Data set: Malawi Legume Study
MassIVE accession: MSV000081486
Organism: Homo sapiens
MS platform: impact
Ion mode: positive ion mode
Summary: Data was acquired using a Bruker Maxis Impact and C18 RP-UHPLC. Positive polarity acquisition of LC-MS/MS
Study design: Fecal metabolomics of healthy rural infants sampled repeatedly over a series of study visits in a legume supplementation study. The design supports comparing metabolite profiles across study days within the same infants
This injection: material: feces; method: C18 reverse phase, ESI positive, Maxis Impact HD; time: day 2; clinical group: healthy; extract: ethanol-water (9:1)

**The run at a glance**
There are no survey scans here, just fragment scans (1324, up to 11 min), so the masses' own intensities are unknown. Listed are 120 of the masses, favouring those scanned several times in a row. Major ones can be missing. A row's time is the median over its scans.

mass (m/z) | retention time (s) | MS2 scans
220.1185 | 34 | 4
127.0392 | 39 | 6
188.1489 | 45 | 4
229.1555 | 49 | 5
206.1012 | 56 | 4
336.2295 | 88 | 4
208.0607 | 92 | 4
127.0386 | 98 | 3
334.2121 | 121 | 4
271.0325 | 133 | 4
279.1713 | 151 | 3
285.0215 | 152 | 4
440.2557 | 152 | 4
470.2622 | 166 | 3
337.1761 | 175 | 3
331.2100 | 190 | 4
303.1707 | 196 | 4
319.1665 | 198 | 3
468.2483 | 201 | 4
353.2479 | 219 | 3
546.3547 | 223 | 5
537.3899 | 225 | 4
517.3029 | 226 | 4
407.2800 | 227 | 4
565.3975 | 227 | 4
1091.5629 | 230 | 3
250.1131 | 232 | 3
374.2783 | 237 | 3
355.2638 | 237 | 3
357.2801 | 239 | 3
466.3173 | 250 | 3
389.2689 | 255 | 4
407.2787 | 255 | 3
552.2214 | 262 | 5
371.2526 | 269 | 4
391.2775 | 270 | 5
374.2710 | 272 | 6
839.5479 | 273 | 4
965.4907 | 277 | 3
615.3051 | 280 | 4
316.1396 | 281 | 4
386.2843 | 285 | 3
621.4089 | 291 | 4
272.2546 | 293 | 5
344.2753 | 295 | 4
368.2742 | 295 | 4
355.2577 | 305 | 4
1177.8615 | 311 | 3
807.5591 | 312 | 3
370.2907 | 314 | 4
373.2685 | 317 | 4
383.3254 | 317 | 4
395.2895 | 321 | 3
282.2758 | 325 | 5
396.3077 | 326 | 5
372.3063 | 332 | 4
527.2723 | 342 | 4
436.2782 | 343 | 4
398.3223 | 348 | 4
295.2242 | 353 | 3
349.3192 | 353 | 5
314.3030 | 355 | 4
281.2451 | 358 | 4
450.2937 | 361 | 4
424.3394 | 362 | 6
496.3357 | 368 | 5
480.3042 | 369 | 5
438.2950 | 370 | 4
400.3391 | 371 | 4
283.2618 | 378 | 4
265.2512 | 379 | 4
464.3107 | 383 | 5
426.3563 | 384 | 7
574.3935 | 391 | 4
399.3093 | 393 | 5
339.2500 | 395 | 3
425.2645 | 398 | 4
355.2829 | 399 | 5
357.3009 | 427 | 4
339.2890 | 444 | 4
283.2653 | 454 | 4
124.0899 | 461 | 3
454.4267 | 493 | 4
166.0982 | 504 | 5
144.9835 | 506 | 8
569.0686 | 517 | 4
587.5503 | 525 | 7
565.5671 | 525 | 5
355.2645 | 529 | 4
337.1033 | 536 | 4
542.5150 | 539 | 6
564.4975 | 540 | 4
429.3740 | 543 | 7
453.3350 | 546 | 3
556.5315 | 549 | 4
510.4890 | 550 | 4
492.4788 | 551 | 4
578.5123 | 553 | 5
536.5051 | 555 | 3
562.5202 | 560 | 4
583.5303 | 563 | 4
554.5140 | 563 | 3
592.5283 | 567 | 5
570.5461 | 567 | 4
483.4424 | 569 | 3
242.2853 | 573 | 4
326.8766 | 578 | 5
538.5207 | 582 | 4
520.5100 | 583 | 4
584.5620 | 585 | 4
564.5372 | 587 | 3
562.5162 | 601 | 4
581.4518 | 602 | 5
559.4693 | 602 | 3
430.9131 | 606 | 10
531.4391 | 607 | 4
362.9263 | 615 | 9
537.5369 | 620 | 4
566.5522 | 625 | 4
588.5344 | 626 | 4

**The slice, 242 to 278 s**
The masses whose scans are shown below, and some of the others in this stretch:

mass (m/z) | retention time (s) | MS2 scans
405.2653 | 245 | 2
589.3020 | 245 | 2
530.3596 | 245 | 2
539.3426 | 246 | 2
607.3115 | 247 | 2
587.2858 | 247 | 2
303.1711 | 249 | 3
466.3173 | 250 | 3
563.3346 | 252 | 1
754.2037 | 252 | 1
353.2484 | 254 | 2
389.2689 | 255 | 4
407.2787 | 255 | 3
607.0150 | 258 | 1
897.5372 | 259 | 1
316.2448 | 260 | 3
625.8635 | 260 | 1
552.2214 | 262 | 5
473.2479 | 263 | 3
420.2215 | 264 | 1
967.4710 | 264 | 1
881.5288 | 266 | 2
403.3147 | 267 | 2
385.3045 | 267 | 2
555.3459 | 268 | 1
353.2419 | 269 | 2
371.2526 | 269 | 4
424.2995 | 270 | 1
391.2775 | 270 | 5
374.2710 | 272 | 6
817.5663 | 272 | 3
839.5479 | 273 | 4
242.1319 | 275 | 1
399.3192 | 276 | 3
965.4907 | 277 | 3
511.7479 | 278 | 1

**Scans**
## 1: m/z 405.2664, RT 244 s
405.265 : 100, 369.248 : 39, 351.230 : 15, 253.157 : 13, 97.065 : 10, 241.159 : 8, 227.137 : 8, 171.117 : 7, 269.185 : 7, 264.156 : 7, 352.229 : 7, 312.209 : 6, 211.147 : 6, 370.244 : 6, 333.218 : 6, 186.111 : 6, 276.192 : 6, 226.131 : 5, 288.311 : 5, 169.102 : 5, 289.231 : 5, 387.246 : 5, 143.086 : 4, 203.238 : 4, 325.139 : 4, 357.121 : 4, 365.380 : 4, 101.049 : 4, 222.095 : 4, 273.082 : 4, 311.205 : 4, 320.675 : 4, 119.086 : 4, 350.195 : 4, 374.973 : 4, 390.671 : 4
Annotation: Ion formula C24H37O5+; adduct and structure open. A better scan would help confirm this.

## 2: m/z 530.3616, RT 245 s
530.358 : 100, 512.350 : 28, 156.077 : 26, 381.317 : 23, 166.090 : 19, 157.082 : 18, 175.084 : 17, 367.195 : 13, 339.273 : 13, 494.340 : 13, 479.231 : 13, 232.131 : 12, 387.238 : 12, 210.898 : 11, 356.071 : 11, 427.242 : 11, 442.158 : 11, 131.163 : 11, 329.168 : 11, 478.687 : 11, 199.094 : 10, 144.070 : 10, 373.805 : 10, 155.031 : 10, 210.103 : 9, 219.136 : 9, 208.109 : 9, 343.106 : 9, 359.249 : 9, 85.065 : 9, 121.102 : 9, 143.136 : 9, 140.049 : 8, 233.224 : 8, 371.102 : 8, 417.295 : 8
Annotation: Tentative composition C30H48N3O5+. A better scan would help confirm this.

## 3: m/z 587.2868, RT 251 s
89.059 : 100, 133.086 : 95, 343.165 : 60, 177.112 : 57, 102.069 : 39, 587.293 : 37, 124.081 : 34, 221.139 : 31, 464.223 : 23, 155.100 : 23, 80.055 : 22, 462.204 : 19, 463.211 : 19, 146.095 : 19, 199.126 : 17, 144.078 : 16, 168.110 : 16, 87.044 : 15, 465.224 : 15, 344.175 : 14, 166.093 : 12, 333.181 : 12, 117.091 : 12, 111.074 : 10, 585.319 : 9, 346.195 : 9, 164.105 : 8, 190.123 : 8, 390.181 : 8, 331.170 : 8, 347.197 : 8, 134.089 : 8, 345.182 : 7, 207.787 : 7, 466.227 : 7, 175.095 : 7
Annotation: Likely formula C33H38N4O6 ([M+H]+, ion C33H39N4O6+). (p = 0.97). Likely class: Tetrapyrroles and derivatives.
Peaks: 87.044: C4H7O2+; 117.091: C6H13O2+; 190.123: C12H16NO+; 331.170: C23H23O2+; 333.181: C18H25N2O4+; 343.165: C19H23N2O4+; 344.175: C22H22N3O+; 347.197: C19H27N2O4+; 390.181: C23H24N3O3+; 463.211: C28H31O6+; 464.223: C31H30NO3+; 465.224: C28H33O6+; 587.293: C33H39N4O6+ precursor
Possible structures for C33H38N4O6 [M+H]+ (probability): C=CC1=C(C)C(Cc2[nH]c(C=c3[nH]c(=CC4=NC(=O)C(C)C4=CC)c(C)c3CCC(=O)O)c(CCC(=O)O)c2C)NC1=O: 0.46; not listed: 0.54

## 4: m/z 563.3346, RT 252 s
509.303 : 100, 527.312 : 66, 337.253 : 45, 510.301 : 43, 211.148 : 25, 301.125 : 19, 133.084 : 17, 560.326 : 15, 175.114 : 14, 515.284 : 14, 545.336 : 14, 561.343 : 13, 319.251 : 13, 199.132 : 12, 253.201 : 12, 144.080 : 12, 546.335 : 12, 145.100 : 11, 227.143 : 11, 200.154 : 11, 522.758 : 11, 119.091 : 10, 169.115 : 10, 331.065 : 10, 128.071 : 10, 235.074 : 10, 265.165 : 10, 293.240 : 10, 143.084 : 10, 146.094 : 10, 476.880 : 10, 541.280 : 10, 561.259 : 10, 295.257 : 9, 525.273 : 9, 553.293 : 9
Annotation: Neutral losses: 2 H2O to 527.312, 3 H2O to 509.303.

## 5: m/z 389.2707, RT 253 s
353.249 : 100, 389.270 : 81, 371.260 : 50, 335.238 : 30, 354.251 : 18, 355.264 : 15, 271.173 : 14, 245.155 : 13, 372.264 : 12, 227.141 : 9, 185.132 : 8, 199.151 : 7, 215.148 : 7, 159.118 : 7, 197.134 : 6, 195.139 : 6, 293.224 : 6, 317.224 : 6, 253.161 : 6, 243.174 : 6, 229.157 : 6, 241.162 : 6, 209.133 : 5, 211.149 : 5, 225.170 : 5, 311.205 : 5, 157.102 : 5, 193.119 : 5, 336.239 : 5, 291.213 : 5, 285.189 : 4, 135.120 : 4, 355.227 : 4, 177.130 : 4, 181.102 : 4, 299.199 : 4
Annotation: Ion formula C24H37O4+; adduct and structure open. (p = 1.00). Likely class: Steroids and steroid derivatives.
Peaks: 157.102: C12H13+; 159.118: C12H15+; 181.102: C14H13+; 185.132: C14H17+; 195.139: C12H19O2+; 197.134: C15H17+; 209.133: C16H17+; 211.149: C16H19+; 243.174: C17H23O+; 245.155: C16H21O2+; 291.213: C22H27+; 293.224: C22H29+; 299.199: C20H27O2+ (C4H10O2 lost); 335.238: C24H31O+ (3 H2O lost); 353.249: C24H33O2+ (2 H2O lost); 355.227: C23H31O3+; 371.260: C24H35O3+ (H2O lost); 389.270: C24H37O4+ precursor

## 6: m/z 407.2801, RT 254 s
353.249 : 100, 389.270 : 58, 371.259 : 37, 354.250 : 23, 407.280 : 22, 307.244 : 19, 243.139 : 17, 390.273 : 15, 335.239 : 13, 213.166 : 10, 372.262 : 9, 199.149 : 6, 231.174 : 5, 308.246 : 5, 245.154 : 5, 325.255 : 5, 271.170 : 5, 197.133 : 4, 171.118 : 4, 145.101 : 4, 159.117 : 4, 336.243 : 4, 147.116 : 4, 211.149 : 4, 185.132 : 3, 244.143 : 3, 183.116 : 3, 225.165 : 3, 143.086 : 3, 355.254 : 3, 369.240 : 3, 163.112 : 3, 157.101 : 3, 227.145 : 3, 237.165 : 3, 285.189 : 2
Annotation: Level 3: C24H38O5 | [M+H]+ | 3-alpha-7-beta-12-keto or isomer | CC(CCC(=O)O)C1CCC2C3C(O)CC4CC(O)CCC4(C)C3CC(=O)C12C. (Steroids and steroid derivatives).
Peaks: 143.086: C11H11+; 145.101: C11H13+; 147.116: C11H15+; 157.101: C12H13+; 159.117: C12H15+; 163.112: C11H15O+; 183.116: C14H15+; 185.132: C14H17+; 197.133: C15H17+; 199.149: C15H19+; 211.149: C16H19+; 213.166: C16H21+; 231.174: C16H23O+; 245.154: C16H21O2+; 307.244: C23H31+; 325.255: C23H33O+; 335.239: C24H31O+; 353.249: C24H33O2+ (3 H2O lost); 371.259: C24H35O3+ (2 H2O lost); 389.270: C24H37O4+ (H2O lost); 407.280: C24H39O5+ precursor

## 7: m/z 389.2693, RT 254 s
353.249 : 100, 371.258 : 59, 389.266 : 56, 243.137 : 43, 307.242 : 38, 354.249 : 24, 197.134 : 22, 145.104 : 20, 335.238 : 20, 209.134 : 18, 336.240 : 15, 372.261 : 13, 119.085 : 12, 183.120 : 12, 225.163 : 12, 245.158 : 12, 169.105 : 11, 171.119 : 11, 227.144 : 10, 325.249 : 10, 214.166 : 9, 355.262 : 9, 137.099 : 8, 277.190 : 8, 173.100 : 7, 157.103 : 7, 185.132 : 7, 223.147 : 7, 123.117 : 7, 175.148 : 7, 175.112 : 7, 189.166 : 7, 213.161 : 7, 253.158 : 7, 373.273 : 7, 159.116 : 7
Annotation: Appears at about the same time as scan 6, and the two masses fit one molecule, C24H38O5, as [M+H]+ there and [M+H-H2O]+ here. The ion is then C24H37O4+.
Peaks: 119.085: C9H11+; 123.117: C9H15+; 159.116: C12H15+; 175.112: C12H15O+; 175.148: C13H19+; 185.132: C14H17+; 197.134: C15H17+; 225.163: C17H21+; 227.144: C16H19O+; 243.137: C16H19O2+; 307.242: C23H31+; 335.238: C24H31O+ (3 H2O lost); 353.249: C24H33O2+ (2 H2O lost); 371.258: C24H35O3+ (H2O lost); 389.266: C24H37O4+ precursor
Possible structures for C24H36O4 [M+H]+ (probability): 3,12-Diketocholanic acid, CC(CCC(=O)O)C1CCC2C3CCC4CC(=O)CCC4(C)C3CC(=O)C12C: 0.07; 9(11),(5beta)-Cholenic acid-3alpha-ol-12-one, CC(CCC(=O)O)C1CCC2C3CCC4CC(O)CCC4(C)C3=CC(=O)C12C: 0.03; not listed: 0.90

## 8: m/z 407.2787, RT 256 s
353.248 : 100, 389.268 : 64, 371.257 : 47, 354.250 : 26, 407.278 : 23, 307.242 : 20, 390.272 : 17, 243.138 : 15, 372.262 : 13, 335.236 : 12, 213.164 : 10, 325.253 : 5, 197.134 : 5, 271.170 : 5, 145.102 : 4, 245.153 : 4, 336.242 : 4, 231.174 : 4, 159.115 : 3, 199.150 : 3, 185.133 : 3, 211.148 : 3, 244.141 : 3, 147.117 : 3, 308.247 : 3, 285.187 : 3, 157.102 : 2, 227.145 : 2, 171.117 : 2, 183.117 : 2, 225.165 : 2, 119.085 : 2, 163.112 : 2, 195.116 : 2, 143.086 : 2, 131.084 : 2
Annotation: C24H38O5, [M+H]+: 3-alpha-7-beta-12-keto or an isomer (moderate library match). CC(CCC(=O)O)C1CCC2C3C(O)CC4CC(O)CCC4(C)C3CC(=O)C12C Alternative with the same formula: 7-Ketodeoxycholic acid (CC(CCC(=O)O)C1CCC2C3C(=O)CC4CC(O)CCC4(C)C3CC(O)C12C). Belongs to Lipids and lipid-like molecules / Steroids and steroid derivatives.
Peaks: 119.085: C9H11+; 131.084: C10H11+; 143.086: C11H11+; 145.102: C11H13+; 147.117: C11H15+; 157.102: C12H13+; 163.112: C11H15O+; 171.117: C13H15+; 183.117: C14H15+; 185.133: C14H17+; 197.134: C15H17+; 199.150: C15H19+; 211.148: C16H19+; 213.164: C16H21+; 231.174: C16H23O+; 245.153: C16H21O2+; 307.242: C23H31+; 325.253: C23H33O+; 353.248: C24H33O2+ (3 H2O lost); 371.257: C24H35O3+ (2 H2O lost); 389.268: C24H37O4+ (H2O lost); 407.278: C24H39O5+ precursor

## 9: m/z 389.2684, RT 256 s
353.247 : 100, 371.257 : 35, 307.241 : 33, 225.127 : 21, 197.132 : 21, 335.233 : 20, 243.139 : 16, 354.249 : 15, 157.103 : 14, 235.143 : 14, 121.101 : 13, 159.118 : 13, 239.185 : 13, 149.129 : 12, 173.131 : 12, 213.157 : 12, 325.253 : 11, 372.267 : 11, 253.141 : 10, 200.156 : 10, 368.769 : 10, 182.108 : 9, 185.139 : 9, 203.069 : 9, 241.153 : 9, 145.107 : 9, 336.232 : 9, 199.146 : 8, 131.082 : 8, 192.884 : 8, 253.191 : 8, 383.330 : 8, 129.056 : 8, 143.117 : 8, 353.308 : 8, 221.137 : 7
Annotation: Elutes with scan 6, and the two masses fit one molecule, C24H38O5, as [M+H]+ there and [M+H-H2O]+ here. The ion is then C24H37O4+.
Peaks: 121.101: C9H13+; 197.132: C15H17+; 243.139: C16H19O2+; 307.241: C23H31+; 325.253: C23H33O+ (CH2O2 + H2O lost); 353.247: C24H33O2+ (2 H2O lost); 371.257: C24H35O3+ (H2O lost)

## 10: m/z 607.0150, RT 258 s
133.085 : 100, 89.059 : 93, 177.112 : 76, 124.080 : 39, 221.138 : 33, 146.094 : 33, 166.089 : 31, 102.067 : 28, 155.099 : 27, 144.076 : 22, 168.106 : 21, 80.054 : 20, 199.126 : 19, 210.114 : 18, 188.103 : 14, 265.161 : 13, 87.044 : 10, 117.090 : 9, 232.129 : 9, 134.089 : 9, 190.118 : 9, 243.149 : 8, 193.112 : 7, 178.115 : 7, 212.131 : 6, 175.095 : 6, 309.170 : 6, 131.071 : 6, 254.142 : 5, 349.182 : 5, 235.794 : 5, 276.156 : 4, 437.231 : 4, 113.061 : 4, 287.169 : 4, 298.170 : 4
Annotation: Small ions: 144.076 C5H10N3O2+, 89.059 C4H9O2+, 87.044 C4H7O2+.

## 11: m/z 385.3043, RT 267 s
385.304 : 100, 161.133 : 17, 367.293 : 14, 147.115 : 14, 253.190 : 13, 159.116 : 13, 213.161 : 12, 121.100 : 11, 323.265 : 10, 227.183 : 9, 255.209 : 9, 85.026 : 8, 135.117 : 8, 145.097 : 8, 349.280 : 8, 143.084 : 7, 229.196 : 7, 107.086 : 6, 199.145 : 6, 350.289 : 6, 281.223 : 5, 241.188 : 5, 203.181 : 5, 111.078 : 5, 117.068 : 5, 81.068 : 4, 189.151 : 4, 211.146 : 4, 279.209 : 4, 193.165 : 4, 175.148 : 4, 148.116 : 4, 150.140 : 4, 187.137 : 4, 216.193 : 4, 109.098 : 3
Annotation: Neutral losses: H2O to 367.293. Small ions: 161.133 C12H17+, 145.097 C6H13N2O2+, 135.117 C10H15+, 107.086 C8H11+.

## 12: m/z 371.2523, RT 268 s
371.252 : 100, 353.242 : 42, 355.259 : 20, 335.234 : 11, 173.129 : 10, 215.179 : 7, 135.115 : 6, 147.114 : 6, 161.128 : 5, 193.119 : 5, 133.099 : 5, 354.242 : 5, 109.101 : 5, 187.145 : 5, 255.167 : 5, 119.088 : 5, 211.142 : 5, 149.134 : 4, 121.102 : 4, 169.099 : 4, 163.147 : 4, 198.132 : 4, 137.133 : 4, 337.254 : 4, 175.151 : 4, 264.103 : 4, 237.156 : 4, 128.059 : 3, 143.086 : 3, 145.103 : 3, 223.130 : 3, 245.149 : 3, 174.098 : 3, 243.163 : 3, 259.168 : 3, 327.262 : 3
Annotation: Tentative composition C19H35N2O5+. A better scan would help confirm this. (p = 0.74).
Peaks: 109.101: C8H13+; 121.102: C9H13+; 137.133: C10H17+; 143.086: C11H11+; 147.114: C6H15N2O2+; 149.134: C11H17+; 161.128: C7H17N2O2+; 173.129: C8H17N2O2+; 187.145: C9H19N2O2+; 193.119: C7H17N2O4+; 215.179: C16H23+; 223.130: C8H19N2O5+; 245.149: C11H21N2O4+; 259.168: C17H23O2+; 327.262: C18H35N2O3+ (CO2 lost); 335.234: C19H31N2O3+ (2 H2O lost); 353.242: C19H33N2O4+ (H2O lost); 371.252: C19H35N2O5+ precursor

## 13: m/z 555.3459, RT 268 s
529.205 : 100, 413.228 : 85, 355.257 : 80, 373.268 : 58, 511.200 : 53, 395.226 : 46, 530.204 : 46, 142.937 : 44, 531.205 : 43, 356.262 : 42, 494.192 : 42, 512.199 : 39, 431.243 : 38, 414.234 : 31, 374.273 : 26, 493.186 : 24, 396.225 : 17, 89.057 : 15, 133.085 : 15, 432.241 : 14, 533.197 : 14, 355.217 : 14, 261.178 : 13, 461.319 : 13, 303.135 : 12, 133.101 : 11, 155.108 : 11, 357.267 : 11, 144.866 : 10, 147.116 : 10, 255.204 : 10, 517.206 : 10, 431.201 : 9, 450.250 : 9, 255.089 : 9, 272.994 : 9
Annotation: Small ions: 155.108 C9H15O2+, 133.101 C10H13+.

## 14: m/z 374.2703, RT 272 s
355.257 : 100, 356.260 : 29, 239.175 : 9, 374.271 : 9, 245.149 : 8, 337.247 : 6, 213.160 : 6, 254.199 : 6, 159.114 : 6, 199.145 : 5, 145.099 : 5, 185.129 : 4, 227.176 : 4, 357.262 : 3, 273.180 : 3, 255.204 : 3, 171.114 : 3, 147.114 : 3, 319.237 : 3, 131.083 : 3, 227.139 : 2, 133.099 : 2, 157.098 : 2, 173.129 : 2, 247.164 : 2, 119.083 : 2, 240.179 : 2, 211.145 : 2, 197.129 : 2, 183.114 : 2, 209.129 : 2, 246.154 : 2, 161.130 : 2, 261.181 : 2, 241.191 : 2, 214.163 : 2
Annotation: Tentative composition C23H36NO3+. A better scan would help confirm this. Much of the strong signal is not assigned to this ion.

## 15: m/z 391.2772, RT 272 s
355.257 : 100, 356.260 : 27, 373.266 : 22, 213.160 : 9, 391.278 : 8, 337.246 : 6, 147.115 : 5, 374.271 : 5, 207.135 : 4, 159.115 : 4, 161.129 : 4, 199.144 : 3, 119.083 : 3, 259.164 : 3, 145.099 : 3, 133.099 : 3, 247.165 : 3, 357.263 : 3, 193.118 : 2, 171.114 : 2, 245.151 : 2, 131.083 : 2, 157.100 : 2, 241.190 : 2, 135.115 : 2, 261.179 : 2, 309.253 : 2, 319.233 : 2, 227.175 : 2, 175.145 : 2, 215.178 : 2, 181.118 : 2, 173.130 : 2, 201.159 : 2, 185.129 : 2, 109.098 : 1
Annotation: Neutral losses: H2O to 373.266, 2 H2O to 355.257.

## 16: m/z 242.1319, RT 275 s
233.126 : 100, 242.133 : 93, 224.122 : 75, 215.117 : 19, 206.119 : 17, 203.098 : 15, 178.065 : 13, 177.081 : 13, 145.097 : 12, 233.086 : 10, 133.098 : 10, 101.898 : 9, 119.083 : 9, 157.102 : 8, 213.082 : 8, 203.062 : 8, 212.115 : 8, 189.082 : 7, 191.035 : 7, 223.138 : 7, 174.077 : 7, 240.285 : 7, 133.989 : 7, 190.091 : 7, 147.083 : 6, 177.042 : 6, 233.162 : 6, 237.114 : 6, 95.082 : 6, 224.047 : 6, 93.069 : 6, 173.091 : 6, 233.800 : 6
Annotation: Neutral losses: H2O to 224.122.

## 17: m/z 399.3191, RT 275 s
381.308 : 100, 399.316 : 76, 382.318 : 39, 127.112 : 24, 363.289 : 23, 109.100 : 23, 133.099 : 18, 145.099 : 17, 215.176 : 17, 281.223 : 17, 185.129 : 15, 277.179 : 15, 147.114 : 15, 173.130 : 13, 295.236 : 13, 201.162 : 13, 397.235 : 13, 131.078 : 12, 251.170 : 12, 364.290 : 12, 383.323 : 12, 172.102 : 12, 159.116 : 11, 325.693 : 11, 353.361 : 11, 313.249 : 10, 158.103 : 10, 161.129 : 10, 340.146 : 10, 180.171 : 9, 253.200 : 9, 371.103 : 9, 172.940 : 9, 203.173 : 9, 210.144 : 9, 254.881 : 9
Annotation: Neutral losses: H2O to 381.308.

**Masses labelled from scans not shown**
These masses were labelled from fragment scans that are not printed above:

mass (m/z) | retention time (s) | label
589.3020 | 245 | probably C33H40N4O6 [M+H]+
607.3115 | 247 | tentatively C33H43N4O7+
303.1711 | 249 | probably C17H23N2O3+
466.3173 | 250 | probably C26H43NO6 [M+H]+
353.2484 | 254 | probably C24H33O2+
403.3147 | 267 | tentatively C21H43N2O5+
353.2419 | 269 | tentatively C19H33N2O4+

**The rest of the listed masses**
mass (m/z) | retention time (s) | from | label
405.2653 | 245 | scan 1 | probably C24H37O5+
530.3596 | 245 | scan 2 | tentatively C30H48N3O5+
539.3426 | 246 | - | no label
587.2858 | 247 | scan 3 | probably C33H38N4O6 [M+H]+
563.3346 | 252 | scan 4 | no label
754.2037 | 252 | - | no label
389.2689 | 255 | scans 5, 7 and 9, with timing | probably [M+H-H2O]+ of the molecule that gives 407.2787 (tentatively 3-alpha-7-beta-12-keto or an isomer)
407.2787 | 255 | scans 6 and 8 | tentatively 3-alpha-7-beta-12-keto or an isomer, C24H38O5 [M+H]+
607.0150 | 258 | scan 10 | no label
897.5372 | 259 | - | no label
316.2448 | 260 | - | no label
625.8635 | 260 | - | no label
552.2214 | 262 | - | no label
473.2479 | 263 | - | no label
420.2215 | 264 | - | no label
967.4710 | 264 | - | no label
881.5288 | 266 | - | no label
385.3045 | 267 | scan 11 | no label
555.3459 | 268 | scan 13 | no label
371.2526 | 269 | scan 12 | tentatively C19H35N2O5+
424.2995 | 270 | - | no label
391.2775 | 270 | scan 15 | no label
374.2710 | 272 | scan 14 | tentatively C23H36NO3+ (the spectrum may be mixed)
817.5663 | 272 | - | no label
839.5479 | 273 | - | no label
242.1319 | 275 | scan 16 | no label
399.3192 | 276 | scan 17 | no label
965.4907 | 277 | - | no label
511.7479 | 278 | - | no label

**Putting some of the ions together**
- At 255 s, 2 masses probably come from one molecule, tentatively 3-alpha-7-beta-12-keto or an isomer (C24H38O5): 407.2787 [M+H]+ and 389.2689 [M+H-H2O]+.